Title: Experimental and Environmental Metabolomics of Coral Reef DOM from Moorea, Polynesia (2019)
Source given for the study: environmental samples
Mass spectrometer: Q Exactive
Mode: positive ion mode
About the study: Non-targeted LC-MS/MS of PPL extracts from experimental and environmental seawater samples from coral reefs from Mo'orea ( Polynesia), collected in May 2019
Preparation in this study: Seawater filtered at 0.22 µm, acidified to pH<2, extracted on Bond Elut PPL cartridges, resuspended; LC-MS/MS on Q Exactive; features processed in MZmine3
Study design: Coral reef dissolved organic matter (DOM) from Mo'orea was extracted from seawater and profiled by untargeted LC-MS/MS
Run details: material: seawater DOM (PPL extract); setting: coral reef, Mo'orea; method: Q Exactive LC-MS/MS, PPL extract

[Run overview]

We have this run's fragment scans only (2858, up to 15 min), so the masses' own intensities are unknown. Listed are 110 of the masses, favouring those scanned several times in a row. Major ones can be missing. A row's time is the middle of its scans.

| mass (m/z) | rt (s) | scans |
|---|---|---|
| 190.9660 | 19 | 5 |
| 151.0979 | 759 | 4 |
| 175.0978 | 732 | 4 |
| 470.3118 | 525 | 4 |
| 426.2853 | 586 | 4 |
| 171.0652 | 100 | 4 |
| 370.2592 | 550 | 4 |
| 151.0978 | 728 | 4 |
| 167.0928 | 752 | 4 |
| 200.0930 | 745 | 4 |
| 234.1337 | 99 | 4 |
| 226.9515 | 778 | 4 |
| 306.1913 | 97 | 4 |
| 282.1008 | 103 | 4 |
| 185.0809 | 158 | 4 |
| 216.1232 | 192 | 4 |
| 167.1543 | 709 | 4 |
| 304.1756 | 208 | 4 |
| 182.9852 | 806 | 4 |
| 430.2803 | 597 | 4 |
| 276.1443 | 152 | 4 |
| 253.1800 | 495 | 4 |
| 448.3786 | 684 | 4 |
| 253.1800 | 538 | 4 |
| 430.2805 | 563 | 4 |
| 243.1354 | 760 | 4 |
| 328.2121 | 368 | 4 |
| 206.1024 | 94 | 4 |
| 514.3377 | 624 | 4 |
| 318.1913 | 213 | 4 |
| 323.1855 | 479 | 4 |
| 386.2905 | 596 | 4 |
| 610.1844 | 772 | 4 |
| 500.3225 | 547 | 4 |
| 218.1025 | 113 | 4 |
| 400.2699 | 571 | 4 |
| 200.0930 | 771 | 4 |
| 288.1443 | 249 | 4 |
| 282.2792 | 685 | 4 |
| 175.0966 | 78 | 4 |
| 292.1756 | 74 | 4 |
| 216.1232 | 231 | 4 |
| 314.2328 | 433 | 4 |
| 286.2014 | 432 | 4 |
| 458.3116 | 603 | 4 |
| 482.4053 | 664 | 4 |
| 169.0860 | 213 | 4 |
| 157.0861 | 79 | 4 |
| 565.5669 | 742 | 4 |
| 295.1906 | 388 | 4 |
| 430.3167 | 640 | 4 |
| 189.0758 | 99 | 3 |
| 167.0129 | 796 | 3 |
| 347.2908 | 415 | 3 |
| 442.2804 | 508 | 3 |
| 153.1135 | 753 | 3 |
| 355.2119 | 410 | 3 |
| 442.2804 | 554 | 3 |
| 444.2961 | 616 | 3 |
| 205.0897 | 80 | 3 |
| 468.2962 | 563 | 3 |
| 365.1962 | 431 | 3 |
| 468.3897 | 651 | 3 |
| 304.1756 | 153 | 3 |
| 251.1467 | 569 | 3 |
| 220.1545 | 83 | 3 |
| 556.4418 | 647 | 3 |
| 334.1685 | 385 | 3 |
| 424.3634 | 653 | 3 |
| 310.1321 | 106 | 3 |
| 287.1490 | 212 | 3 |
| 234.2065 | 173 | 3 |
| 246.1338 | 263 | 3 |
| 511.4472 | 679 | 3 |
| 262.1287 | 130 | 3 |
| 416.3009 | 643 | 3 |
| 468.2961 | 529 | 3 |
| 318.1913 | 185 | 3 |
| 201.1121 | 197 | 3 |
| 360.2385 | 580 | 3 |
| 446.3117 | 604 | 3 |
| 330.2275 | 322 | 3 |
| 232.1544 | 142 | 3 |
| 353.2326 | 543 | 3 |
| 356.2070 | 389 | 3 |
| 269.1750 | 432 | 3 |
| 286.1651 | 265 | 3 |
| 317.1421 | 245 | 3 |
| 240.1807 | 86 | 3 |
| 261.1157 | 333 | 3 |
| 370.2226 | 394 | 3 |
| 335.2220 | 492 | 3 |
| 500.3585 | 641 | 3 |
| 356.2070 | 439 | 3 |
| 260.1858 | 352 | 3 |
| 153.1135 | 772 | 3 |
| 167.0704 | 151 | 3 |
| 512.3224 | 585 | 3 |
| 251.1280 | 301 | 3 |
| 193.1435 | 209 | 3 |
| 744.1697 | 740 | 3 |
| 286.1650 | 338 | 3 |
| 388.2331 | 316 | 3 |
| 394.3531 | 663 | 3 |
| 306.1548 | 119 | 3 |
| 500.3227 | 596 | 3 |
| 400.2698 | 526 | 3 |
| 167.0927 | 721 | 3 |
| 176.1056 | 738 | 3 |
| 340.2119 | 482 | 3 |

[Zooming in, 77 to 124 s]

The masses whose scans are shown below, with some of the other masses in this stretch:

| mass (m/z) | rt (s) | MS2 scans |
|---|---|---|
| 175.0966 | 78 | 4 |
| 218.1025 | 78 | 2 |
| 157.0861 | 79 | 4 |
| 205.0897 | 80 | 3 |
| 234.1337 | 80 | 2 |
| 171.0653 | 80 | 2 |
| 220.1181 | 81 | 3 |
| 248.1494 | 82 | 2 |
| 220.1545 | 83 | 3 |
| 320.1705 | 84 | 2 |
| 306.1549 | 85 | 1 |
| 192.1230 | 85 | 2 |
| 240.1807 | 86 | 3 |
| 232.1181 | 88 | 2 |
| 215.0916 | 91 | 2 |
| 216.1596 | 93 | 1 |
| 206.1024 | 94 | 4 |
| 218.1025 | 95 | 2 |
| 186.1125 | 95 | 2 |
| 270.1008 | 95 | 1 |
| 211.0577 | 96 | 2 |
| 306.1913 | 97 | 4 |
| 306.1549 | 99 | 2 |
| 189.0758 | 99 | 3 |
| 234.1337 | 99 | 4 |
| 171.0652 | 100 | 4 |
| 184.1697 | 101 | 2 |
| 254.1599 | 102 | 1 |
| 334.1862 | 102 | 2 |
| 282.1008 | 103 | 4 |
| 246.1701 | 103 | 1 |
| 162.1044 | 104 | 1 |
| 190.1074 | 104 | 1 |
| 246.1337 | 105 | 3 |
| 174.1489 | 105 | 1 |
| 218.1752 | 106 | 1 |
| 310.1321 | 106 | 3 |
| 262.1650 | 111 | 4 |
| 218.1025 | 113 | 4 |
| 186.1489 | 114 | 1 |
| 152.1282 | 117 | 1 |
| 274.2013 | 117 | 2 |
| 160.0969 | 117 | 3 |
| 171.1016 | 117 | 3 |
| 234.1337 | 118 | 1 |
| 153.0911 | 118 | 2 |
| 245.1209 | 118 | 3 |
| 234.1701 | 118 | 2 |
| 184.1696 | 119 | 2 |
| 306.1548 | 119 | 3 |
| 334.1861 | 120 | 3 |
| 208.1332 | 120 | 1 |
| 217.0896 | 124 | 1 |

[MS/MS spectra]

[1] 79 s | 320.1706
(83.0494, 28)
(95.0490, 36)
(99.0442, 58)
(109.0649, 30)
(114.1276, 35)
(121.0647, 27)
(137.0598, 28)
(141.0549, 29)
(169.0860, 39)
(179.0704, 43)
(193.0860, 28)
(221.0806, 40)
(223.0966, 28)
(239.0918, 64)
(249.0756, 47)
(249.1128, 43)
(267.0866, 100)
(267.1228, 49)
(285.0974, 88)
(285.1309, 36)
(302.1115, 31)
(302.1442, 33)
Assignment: Ion formula probably C14H26NO7+. This ion alone may not settle the call. (p = 0.60).
Peak assignments: 83.0494 C5H7O+ | 95.0490 C6H7O+ | 99.0442 C5H7O2+ | 109.0649 C7H9O+ | 114.1276 C7H16N+ | 121.0647 C8H9O+ | 137.0598 C8H9O2+ | 141.0549 C7H9O3+ | 169.0860 C9H13O3+ | 193.0860 C11H13O3+ | 221.0806 C12H13O4+ | 223.0966 C12H15O4+ | 239.0918 C12H15O5+ | 249.1128 C14H17O4+ | 267.1228 C14H19O5+ loss of 2 H2O + NH3

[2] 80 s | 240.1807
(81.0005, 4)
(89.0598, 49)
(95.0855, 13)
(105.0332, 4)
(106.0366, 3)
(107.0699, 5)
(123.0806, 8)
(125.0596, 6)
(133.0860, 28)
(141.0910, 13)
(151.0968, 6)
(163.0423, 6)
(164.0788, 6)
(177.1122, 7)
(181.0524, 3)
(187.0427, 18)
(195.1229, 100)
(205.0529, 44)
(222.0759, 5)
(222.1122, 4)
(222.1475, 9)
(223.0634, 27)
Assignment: Likely formula C10H22O5 ([M+NH4]+, ion C10H26NO5+). (p = 0.89).
Peak assignments: 89.0598 C4H9O2+ | 95.0855 C7H11+ | 107.0699 C4H11O3+ | 141.0910 C8H13O2+ | 151.0968 C6H15O4+ loss of C4H11NO | 177.1122 C8H17O4+ | 195.1229 C8H19O5+ loss of C2H7N

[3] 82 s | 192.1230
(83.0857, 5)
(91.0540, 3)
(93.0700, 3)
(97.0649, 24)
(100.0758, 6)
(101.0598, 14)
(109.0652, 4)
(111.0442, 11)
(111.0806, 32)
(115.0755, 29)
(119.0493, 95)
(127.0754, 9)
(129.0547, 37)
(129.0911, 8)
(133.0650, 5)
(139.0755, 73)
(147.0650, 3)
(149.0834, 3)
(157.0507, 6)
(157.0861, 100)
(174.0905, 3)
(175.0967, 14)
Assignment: The ion is C8H18NO4+. (p = 1.00).
Peak assignments: 83.0857 C6H11+ | 97.0649 C6H9O+ | 101.0598 C5H9O2+ loss of C3H9NO2 | 111.0442 C6H7O2+ | 111.0806 C7H11O+ | 115.0755 C6H11O2+ loss of C2H7NO2 | 127.0754 C7H11O2+ | 129.0547 C6H9O3+ | 129.0911 C7H13O2+ loss of CH5NO2 | 157.0861 C8H13O3+ loss of H2O + NH3 | 175.0967 C8H15O4+ loss of NH3

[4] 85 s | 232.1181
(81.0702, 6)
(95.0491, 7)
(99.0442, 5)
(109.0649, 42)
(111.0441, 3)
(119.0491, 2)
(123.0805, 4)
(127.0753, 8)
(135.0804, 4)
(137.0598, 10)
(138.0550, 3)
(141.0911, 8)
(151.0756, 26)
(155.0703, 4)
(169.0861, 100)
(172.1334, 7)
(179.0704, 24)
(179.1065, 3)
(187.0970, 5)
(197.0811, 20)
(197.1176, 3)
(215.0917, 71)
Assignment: The ion is C10H18NO5+. (p = 1.00).
Peak assignments: 81.0702 C6H9+ | 95.0491 C6H7O+ | 99.0442 C5H7O2+ | 109.0649 C7H9O+ | 127.0753 C7H11O2+ | 137.0598 C8H9O2+ | 141.0911 C8H13O2+ loss of C2H5NO3 | 151.0756 C9H11O2+ | 155.0703 C8H11O3+ loss of C2H7NO2 | 169.0861 C9H13O3+ loss of CH5NO2 | 179.0704 C10H11O3+ loss of 2 H2O + NH3 | 187.0970 C9H15O4+ loss of CH3NO | 197.0811 C10H13O4+ loss of H2O + NH3 | 215.0917 C10H15O5+ loss of NH3

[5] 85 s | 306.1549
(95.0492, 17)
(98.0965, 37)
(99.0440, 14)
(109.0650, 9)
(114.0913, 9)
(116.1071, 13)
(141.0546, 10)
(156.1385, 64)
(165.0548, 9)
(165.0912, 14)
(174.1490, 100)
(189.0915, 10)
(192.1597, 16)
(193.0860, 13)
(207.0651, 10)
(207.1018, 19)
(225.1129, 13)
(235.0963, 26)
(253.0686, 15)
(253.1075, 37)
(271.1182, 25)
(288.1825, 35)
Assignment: The ion is C13H24NO7+. (p = 1.00).
Peak assignments: 95.0492 C6H7O+ | 99.0440 C5H7O2+ | 109.0650 C7H9O+ | 141.0546 C7H9O3+ | 156.1385 C9H18NO+ | 165.0548 C9H9O3+ | 174.1490 C9H20NO2+ | 189.0915 C12H13O2+ | 192.1597 C9H22NO3+ | 193.0860 C11H13O3+ | 207.0651 C11H11O4+ | 207.1018 C12H15O3+ | 225.1129 C12H17O4+ | 235.0963 C13H15O4+ | 253.1075 C13H17O5+ loss of 2 H2O + NH3 | 271.1182 C13H19O6+ loss of H2O + NH3

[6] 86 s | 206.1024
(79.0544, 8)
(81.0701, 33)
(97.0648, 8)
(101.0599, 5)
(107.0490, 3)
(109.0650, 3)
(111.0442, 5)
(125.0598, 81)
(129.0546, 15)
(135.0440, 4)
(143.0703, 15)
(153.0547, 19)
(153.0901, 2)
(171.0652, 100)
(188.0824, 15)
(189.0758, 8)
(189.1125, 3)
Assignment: Likely formula C8H12O5 ([M+NH4]+, ion C8H16NO5+). (p = 0.99).
Peak assignments: 79.0544 C6H7+ | 81.0701 C6H9+ | 97.0648 C6H9O+ | 101.0599 C5H9O2+ | 111.0442 C6H7O2+ | 129.0546 C6H9O3+ loss of C2H7NO2 | 135.0440 C8H7O2+ | 143.0703 C7H11O3+ loss of CH5NO2 | 153.0547 C8H9O3+ loss of 2 H2O + NH3 | 171.0652 C8H11O4+ loss of H2O + NH3 | 189.0758 C8H13O5+ loss of NH3

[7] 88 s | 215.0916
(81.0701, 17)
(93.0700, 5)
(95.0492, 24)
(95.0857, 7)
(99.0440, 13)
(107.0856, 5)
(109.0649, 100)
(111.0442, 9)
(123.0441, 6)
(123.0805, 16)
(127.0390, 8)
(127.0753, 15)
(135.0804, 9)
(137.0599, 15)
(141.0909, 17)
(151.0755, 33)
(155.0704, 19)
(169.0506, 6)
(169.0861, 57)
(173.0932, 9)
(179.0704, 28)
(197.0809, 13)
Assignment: The ion is C10H15O5+. (p = 1.00).
Peak assignments: 81.0701 C6H9+ | 93.0700 C7H9+ | 95.0492 C6H7O+ | 95.0857 C7H11+ | 99.0440 C5H7O2+ | 107.0856 C8H11+ | 109.0649 C7H9O+ | 111.0442 C6H7O2+ | 123.0441 C7H7O2+ loss of C3H8O3 | 127.0390 C6H7O3+ loss of C4H8O2 | 127.0753 C7H11O2+ loss of C3H4O3 | 137.0599 C8H9O2+ loss of C2H6O3 | 141.0909 C8H13O2+ loss of C2H2O3 | 151.0755 C9H11O2+ loss of CH2O2 + H2O | 155.0704 C8H11O3+ loss of C2H4O2 | 169.0506 C8H9O4+ loss of C2H6O | 169.0861 C9H13O3+ loss of CH2O2 | 179.0704 C10H11O3+ loss of 2 H2O | 197.0809 C10H13O4+ loss of H2O

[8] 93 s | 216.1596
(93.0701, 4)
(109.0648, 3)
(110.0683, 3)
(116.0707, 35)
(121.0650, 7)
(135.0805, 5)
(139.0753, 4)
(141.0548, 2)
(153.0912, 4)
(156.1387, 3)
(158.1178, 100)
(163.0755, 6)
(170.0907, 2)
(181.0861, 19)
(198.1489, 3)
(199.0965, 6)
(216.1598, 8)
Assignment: Likely formula C11H21NO3 ([M+H]+, ion C11H22NO3+). (p = 0.90).
Peak assignments: 116.0707 C5H10NO2+ | 121.0650 C8H9O+ | 158.1178 C8H16NO2+ loss of C3H6O | 216.1598 C11H22NO3+ (precursor)
Candidates for C11H21NO3 [M+H]+, with the chance of each: CC(=O)CC(C)NC(CC(C)C)C(=O)O (0.18) | CCC(C)C(NC(C)CC(C)=O)C(=O)O (0.04) | none of these (0.78)

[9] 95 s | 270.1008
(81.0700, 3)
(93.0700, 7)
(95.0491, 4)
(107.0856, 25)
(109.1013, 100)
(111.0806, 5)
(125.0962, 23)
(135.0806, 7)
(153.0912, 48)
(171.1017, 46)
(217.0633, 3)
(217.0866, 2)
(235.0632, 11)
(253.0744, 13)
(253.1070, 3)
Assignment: Candidate ion formulas, none certain: C9H20NO6S+, score 0.60. If C9H20NO6S+: assigned ions: 253.0744 C9H17O6S+, 235.0632 C9H15O5S+, 171.1017 C9H15O3+, 125.0962 C8H13O+, 111.0806 C7H11O+, 109.1013 C8H13+, 107.0856 C8H11+, 95.0491 C6H7O+, 93.0700 C7H9+. Precursor loses NH3 to 253.0744, H2O + NH3 to 235.0632.

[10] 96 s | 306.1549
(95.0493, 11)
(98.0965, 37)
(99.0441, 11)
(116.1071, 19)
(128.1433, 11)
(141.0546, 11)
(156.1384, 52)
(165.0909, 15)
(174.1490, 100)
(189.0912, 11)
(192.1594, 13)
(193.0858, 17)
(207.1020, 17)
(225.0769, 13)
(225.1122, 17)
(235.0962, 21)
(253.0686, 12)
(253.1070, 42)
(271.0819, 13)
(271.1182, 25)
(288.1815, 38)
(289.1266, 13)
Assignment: The ion is C13H24NO7+. (p = 1.00).
Peak assignments: 95.0493 C6H7O+ | 99.0441 C5H7O2+ | 141.0546 C7H9O3+ | 156.1384 C9H18NO+ | 174.1490 C9H20NO2+ | 189.0912 C12H13O2+ | 192.1594 C9H22NO3+ | 193.0858 C11H13O3+ | 207.1020 C12H15O3+ | 225.0769 C11H13O5+ | 225.1122 C12H17O4+ | 235.0962 C13H15O4+ | 253.1070 C13H17O5+ loss of 2 H2O + NH3 | 271.1182 C13H19O6+ loss of H2O + NH3

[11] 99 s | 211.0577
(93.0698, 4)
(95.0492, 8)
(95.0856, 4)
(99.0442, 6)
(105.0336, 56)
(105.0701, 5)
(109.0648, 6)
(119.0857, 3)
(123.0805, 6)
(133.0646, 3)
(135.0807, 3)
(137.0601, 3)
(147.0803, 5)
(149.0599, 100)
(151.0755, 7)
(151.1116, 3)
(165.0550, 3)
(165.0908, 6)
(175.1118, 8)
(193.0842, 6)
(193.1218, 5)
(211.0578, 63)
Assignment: This mass peaks at the same time as that of scan 6, and the two masses fit one molecule, C8H12O5, as [M+NH4]+ there and [M+Na]+ here. The ion is then C8H12NaO5+.

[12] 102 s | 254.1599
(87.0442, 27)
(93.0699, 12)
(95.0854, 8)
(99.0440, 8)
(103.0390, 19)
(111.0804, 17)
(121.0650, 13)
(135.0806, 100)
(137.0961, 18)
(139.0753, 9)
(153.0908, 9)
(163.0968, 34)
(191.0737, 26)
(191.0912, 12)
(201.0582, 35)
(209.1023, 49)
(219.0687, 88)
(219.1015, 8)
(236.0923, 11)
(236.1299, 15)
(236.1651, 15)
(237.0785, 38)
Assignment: Likely formula C10H20O6 ([M+NH4]+, ion C10H24NO6+). A better scan would help confirm this. (p = 0.77).
Peak assignments: 87.0442 C4H7O2+ | 93.0699 C7H9+ | 95.0854 C7H11+ | 99.0440 C5H7O2+ | 103.0390 C4H7O3+ | 111.0804 C7H11O+ | 121.0650 C8H9O+ | 137.0961 C9H13O+ | 163.0968 C7H15O4+ loss of C3H9NO2 | 191.0912 C8H15O5+ | 209.1023 C8H17O6+ loss of C2H7N

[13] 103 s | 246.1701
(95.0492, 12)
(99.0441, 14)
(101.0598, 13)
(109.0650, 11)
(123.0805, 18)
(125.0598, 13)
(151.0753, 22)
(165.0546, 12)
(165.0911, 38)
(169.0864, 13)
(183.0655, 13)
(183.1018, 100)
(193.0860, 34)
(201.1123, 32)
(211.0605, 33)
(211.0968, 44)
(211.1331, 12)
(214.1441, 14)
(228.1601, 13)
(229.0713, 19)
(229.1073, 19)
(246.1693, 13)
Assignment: Likely formula C12H20O4 ([M+NH4]+, ion C12H24NO4+). (p = 0.85).
Peak assignments: 95.0492 C6H7O+ | 99.0441 C5H7O2+ | 101.0598 C5H9O2+ | 109.0650 C7H9O+ | 151.0753 C9H11O2+ | 169.0864 C9H13O3+ | 183.1018 C10H15O3+ | 201.1123 C10H17O4+ loss of C2H7N | 211.1331 C12H19O3+ loss of H2O + NH3 | 214.1441 C11H20NO3+ loss of CH4O | 228.1601 C12H22NO3+ loss of H2O | 246.1693 C12H24NO4+ (precursor)

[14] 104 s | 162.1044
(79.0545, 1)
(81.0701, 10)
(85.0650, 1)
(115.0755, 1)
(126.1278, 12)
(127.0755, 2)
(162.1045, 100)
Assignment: Likely formula C8H16ClN ([M+H]+, ion C8H17ClN+). (p = 0.93).
Peak assignments: 81.0701 C6H9+ | 126.1278 C8H16N+ loss of HCl | 162.1045 C8H17ClN+ (precursor)
Candidates for C8H16ClN [M+H]+, with the chance of each: 2-chloro-N-ethylcyclohexan-1-amine, CCNC1CCCCC1Cl (0.14) | 2-chloro-N,N-dimethylcyclohexan-1-amine, CN(C)C1CCCCC1Cl (0.03) | none of these (0.83)

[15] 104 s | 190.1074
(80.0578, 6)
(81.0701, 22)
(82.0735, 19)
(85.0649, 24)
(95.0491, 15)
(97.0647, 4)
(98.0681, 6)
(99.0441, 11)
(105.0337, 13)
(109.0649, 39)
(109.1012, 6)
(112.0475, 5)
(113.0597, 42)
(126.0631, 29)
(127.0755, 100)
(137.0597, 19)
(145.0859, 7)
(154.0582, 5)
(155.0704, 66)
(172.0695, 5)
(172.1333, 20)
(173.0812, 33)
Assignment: The ion is C8H16NO4+. (p = 1.00).
Peak assignments: 81.0701 C6H9+ | 85.0649 C5H9O+ | 95.0491 C6H7O+ | 97.0647 C6H9O+ loss of C2H7NO3 | 99.0441 C5H7O2+ loss of C3H9NO2 | 105.0337 C7H5O+ | 109.0649 C7H9O+ | 113.0597 C6H9O2+ loss of C2H7NO2 | 127.0755 C7H11O2+ loss of CH5NO2 | 137.0597 C8H9O2+ loss of 2 H2O + NH3 | 145.0859 C7H13O3+ loss of CH3NO | 155.0704 C8H11O3+ loss of H2O + NH3 | 173.0812 C8H13O4+ loss of NH3

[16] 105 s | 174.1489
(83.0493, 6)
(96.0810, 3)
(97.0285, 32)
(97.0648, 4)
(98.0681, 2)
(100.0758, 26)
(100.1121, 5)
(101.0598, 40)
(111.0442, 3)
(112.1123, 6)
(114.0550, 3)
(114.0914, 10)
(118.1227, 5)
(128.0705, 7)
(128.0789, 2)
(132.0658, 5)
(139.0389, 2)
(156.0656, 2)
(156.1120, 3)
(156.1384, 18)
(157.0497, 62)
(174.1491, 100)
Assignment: Likely formula C9H19NO2 ([M+H]+, ion C9H20NO2+). (p = 0.95).
Peak assignments: 83.0493 C5H7O+ | 96.0810 C6H10N+ | 97.0648 C6H9O+ | 100.0758 C5H10NO+ loss of C4H10O | 100.1121 C6H14N+ loss of C3H6O2 | 101.0598 C5H9O2+ loss of C4H11N | 112.1123 C7H14N+ loss of C2H6O2 | 114.0914 C6H12NO+ loss of C3H8O | 118.1227 C6H16NO+ loss of C3H4O | 156.1384 C9H18NO+ loss of H2O | 174.1491 C9H20NO2+ (precursor)

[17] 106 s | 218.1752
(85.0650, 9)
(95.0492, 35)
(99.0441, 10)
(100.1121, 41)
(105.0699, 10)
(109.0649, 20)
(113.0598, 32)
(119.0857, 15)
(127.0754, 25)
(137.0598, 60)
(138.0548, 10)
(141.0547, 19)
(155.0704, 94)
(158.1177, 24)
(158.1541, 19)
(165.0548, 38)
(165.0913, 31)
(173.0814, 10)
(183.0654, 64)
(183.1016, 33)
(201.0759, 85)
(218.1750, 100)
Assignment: Likely formula C11H23NO3 ([M+H]+, ion C11H24NO3+). Much of the strong signal is not assigned to this ion.

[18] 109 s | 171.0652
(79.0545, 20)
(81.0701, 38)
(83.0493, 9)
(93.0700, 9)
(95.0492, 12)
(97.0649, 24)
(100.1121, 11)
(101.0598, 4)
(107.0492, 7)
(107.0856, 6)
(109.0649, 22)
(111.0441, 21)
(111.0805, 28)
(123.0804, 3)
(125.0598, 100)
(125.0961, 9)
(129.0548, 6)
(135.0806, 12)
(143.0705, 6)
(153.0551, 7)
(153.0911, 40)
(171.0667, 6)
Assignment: The ion is C8H11O4+. (p = 1.00).
Peak assignments: 79.0545 C6H7+ loss of C2H4O4 | 81.0701 C6H9+ loss of C2H2O4 | 83.0493 C5H7O+ loss of C3H4O3 | 93.0700 C7H9+ loss of CH2O4 | 95.0492 C6H7O+ loss of C2H4O3 | 97.0649 C6H9O+ loss of C2H2O3 | 101.0598 C5H9O2+ loss of C3H2O2 | 107.0492 C7H7O+ loss of CH2O2 + H2O | 109.0649 C7H9O+ loss of CH2O3 | 111.0441 C6H7O2+ loss of C2H4O2 | 129.0548 C6H9O3+ loss of C2H2O | 143.0705 C7H11O3+ loss of CO | 153.0551 C8H9O3+ loss of H2O | 171.0667 C8H11O4+ (precursor)

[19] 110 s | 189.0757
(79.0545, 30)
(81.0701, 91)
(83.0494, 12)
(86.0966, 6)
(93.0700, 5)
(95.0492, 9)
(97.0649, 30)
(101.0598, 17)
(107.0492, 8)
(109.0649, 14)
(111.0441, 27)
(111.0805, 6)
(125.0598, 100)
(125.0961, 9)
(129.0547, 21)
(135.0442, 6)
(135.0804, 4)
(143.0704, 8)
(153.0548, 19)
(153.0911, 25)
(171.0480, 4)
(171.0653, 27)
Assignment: This mass peaks at the same time as that of scan 6, and together they fit one molecule, C8H12O5, as [M+NH4]+ there and [M+H]+ here. The ion is then C8H13O5+.
Peak assignments: 79.0545 C6H7+ | 81.0701 C6H9+ | 83.0494 C5H7O+ | 93.0700 C7H9+ loss of CH4O5 | 95.0492 C6H7O+ loss of C2H6O4 | 97.0649 C6H9O+ loss of C2H4O4 | 101.0598 C5H9O2+ loss of C3H4O3 | 107.0492 C7H7O+ | 109.0649 C7H9O+ loss of CH4O4 | 111.0441 C6H7O2+ loss of C2H6O3 | 111.0805 C7H11O+ loss of CH2O4 | 129.0547 C6H9O3+ loss of C2H4O2 | 135.0442 C8H7O2+ loss of 3 H2O | 143.0704 C7H11O3+ loss of CH2O2 | 153.0548 C8H9O3+ loss of 2 H2O | 171.0653 C8H11O4+ loss of H2O

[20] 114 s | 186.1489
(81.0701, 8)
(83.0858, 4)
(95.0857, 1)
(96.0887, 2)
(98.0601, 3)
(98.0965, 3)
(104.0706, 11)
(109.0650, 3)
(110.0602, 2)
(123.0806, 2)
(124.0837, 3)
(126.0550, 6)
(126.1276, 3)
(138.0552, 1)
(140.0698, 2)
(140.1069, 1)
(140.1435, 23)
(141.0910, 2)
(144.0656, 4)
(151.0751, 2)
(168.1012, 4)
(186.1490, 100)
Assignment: Likely formula C10H19NO2 ([M+H]+, ion C10H20NO2+). (p = 0.83).
Peak assignments: 81.0701 C6H9+ | 83.0858 C6H11+ | 95.0857 C7H11+ loss of C3H9NO2 | 98.0601 C5H8NO+ loss of C5H12O | 98.0965 C6H12N+ loss of C4H8O2 | 104.0706 C4H10NO2+ loss of C6H10 | 109.0650 C7H9O+ | 126.1276 C8H16N+ loss of C2H4O2 | 140.1069 C8H14NO+ loss of C2H6O | 140.1435 C9H18N+ loss of CH2O2 | 141.0910 C8H13O2+ loss of C2H7N | 186.1490 C10H20NO2+ (precursor)
Candidates for C10H19NO2 [M+H]+, with the chance of each: 1-aminocyclononane-1-carboxylic acid, NC1(C(=O)O)CCCCCCCC1 (0.15) | none of these (0.85)

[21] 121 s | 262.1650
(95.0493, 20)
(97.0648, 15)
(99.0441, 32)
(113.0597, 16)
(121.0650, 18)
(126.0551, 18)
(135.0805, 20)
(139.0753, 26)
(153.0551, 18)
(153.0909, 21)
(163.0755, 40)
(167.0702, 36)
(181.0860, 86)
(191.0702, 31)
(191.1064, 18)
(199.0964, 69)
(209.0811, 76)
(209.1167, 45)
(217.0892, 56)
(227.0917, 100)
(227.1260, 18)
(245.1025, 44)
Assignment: The ion is C12H24NO5+. This ion alone may not settle the call. (p = 0.94).
Peak assignments: 95.0493 C6H7O+ | 97.0648 C6H9O+ | 99.0441 C5H7O2+ | 113.0597 C6H9O2+ | 121.0650 C8H9O+ | 126.0551 C6H8NO2+ | 163.0755 C10H11O2+ | 167.0702 C9H11O3+ | 181.0860 C10H13O3+ | 191.1064 C12H15O2+ | 199.0964 C10H15O4+ | 209.1167 C12H17O3+ loss of 2 H2O + NH3

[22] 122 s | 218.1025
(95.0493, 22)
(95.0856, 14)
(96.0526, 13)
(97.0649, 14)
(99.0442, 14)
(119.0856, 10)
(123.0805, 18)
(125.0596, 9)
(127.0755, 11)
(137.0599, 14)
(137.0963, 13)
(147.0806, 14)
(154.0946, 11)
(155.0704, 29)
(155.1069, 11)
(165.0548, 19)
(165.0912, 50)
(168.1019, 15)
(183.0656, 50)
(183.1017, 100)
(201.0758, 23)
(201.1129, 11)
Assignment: Ion formula probably C9H16NO5+.

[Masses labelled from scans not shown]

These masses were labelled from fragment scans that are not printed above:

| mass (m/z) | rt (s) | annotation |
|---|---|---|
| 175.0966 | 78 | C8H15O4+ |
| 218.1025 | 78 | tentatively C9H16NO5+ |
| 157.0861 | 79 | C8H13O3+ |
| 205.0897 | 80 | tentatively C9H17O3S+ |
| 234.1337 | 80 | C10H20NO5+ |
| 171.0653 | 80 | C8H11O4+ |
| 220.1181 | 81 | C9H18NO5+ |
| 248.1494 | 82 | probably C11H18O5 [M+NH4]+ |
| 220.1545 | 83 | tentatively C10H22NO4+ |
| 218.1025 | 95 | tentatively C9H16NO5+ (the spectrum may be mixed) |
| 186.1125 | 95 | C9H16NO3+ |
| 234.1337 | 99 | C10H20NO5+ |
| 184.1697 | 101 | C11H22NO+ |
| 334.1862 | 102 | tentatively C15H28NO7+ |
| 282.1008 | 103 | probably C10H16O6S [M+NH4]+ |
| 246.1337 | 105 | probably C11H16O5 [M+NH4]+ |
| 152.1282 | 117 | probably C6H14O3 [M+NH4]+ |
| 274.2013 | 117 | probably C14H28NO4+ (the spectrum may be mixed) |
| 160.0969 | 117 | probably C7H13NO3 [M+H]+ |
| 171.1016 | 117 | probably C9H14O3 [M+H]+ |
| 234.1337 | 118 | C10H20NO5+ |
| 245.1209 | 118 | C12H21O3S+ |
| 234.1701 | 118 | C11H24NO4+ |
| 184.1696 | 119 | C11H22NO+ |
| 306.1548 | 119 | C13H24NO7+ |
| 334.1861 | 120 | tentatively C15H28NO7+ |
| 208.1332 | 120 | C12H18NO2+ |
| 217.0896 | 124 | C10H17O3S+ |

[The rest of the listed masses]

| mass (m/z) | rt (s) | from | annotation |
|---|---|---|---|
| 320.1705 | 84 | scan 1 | tentatively C14H26NO7+ |
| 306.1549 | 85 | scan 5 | C13H24NO7+ |
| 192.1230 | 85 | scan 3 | C8H18NO4+ |
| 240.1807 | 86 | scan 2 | probably C10H22O5 [M+NH4]+ |
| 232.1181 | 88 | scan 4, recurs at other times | C10H18NO5+ (perhaps background, or a peak's tail) |
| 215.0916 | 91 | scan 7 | C10H15O5+ |
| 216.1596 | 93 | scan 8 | probably C11H21NO3 [M+H]+ |
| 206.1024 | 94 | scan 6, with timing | probably [M+NH4]+ of the molecule that gives 189.0758 (C8H12O5) |
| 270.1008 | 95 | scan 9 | no label |
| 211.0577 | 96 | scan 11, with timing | probably [M+Na]+ of the molecule that gives 189.0758 (C8H12O5) |
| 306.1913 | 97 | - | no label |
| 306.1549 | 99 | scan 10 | C13H24NO7+ |
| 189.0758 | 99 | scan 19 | probably C8H12O5 [M+H]+ |
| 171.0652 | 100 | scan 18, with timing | probably [M+H-H2O]+ of the molecule that gives 189.0758 (C8H12O5) |
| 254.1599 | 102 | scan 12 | probably C10H20O6 [M+NH4]+ |
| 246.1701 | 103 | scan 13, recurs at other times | probably C12H20O4 [M+NH4]+ (perhaps background, or a peak's tail) |
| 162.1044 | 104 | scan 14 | probably C8H16ClN [M+H]+ |
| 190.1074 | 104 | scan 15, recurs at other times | C8H16NO4+ (perhaps background, or a peak's tail) |
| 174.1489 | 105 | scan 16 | probably C9H19NO2 [M+H]+ |
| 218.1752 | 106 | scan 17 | probably C11H23NO3 [M+H]+ (the spectrum may be mixed) |
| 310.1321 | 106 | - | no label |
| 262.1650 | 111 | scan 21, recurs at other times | probably C12H24NO5+ (perhaps background, or a peak's tail) |
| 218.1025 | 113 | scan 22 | tentatively C9H16NO5+ |
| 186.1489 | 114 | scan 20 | probably C10H19NO2 [M+H]+ |
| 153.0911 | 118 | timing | probably [M+H-H2O]+ of the molecule that gives 171.1016 (C9H14O3) |

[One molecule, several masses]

- At 99 s, 4 masses probably come from one molecule, C8H12O5: 189.0758 [M+H]+, 211.0577 [M+Na]+, 206.1024 [M+NH4]+ and 171.0652 [M+H-H2O]+.
- At 117 s, 2 masses probably come from one molecule, C9H14O3: 171.1016 [M+H]+ and 153.0911 [M+H-H2O]+.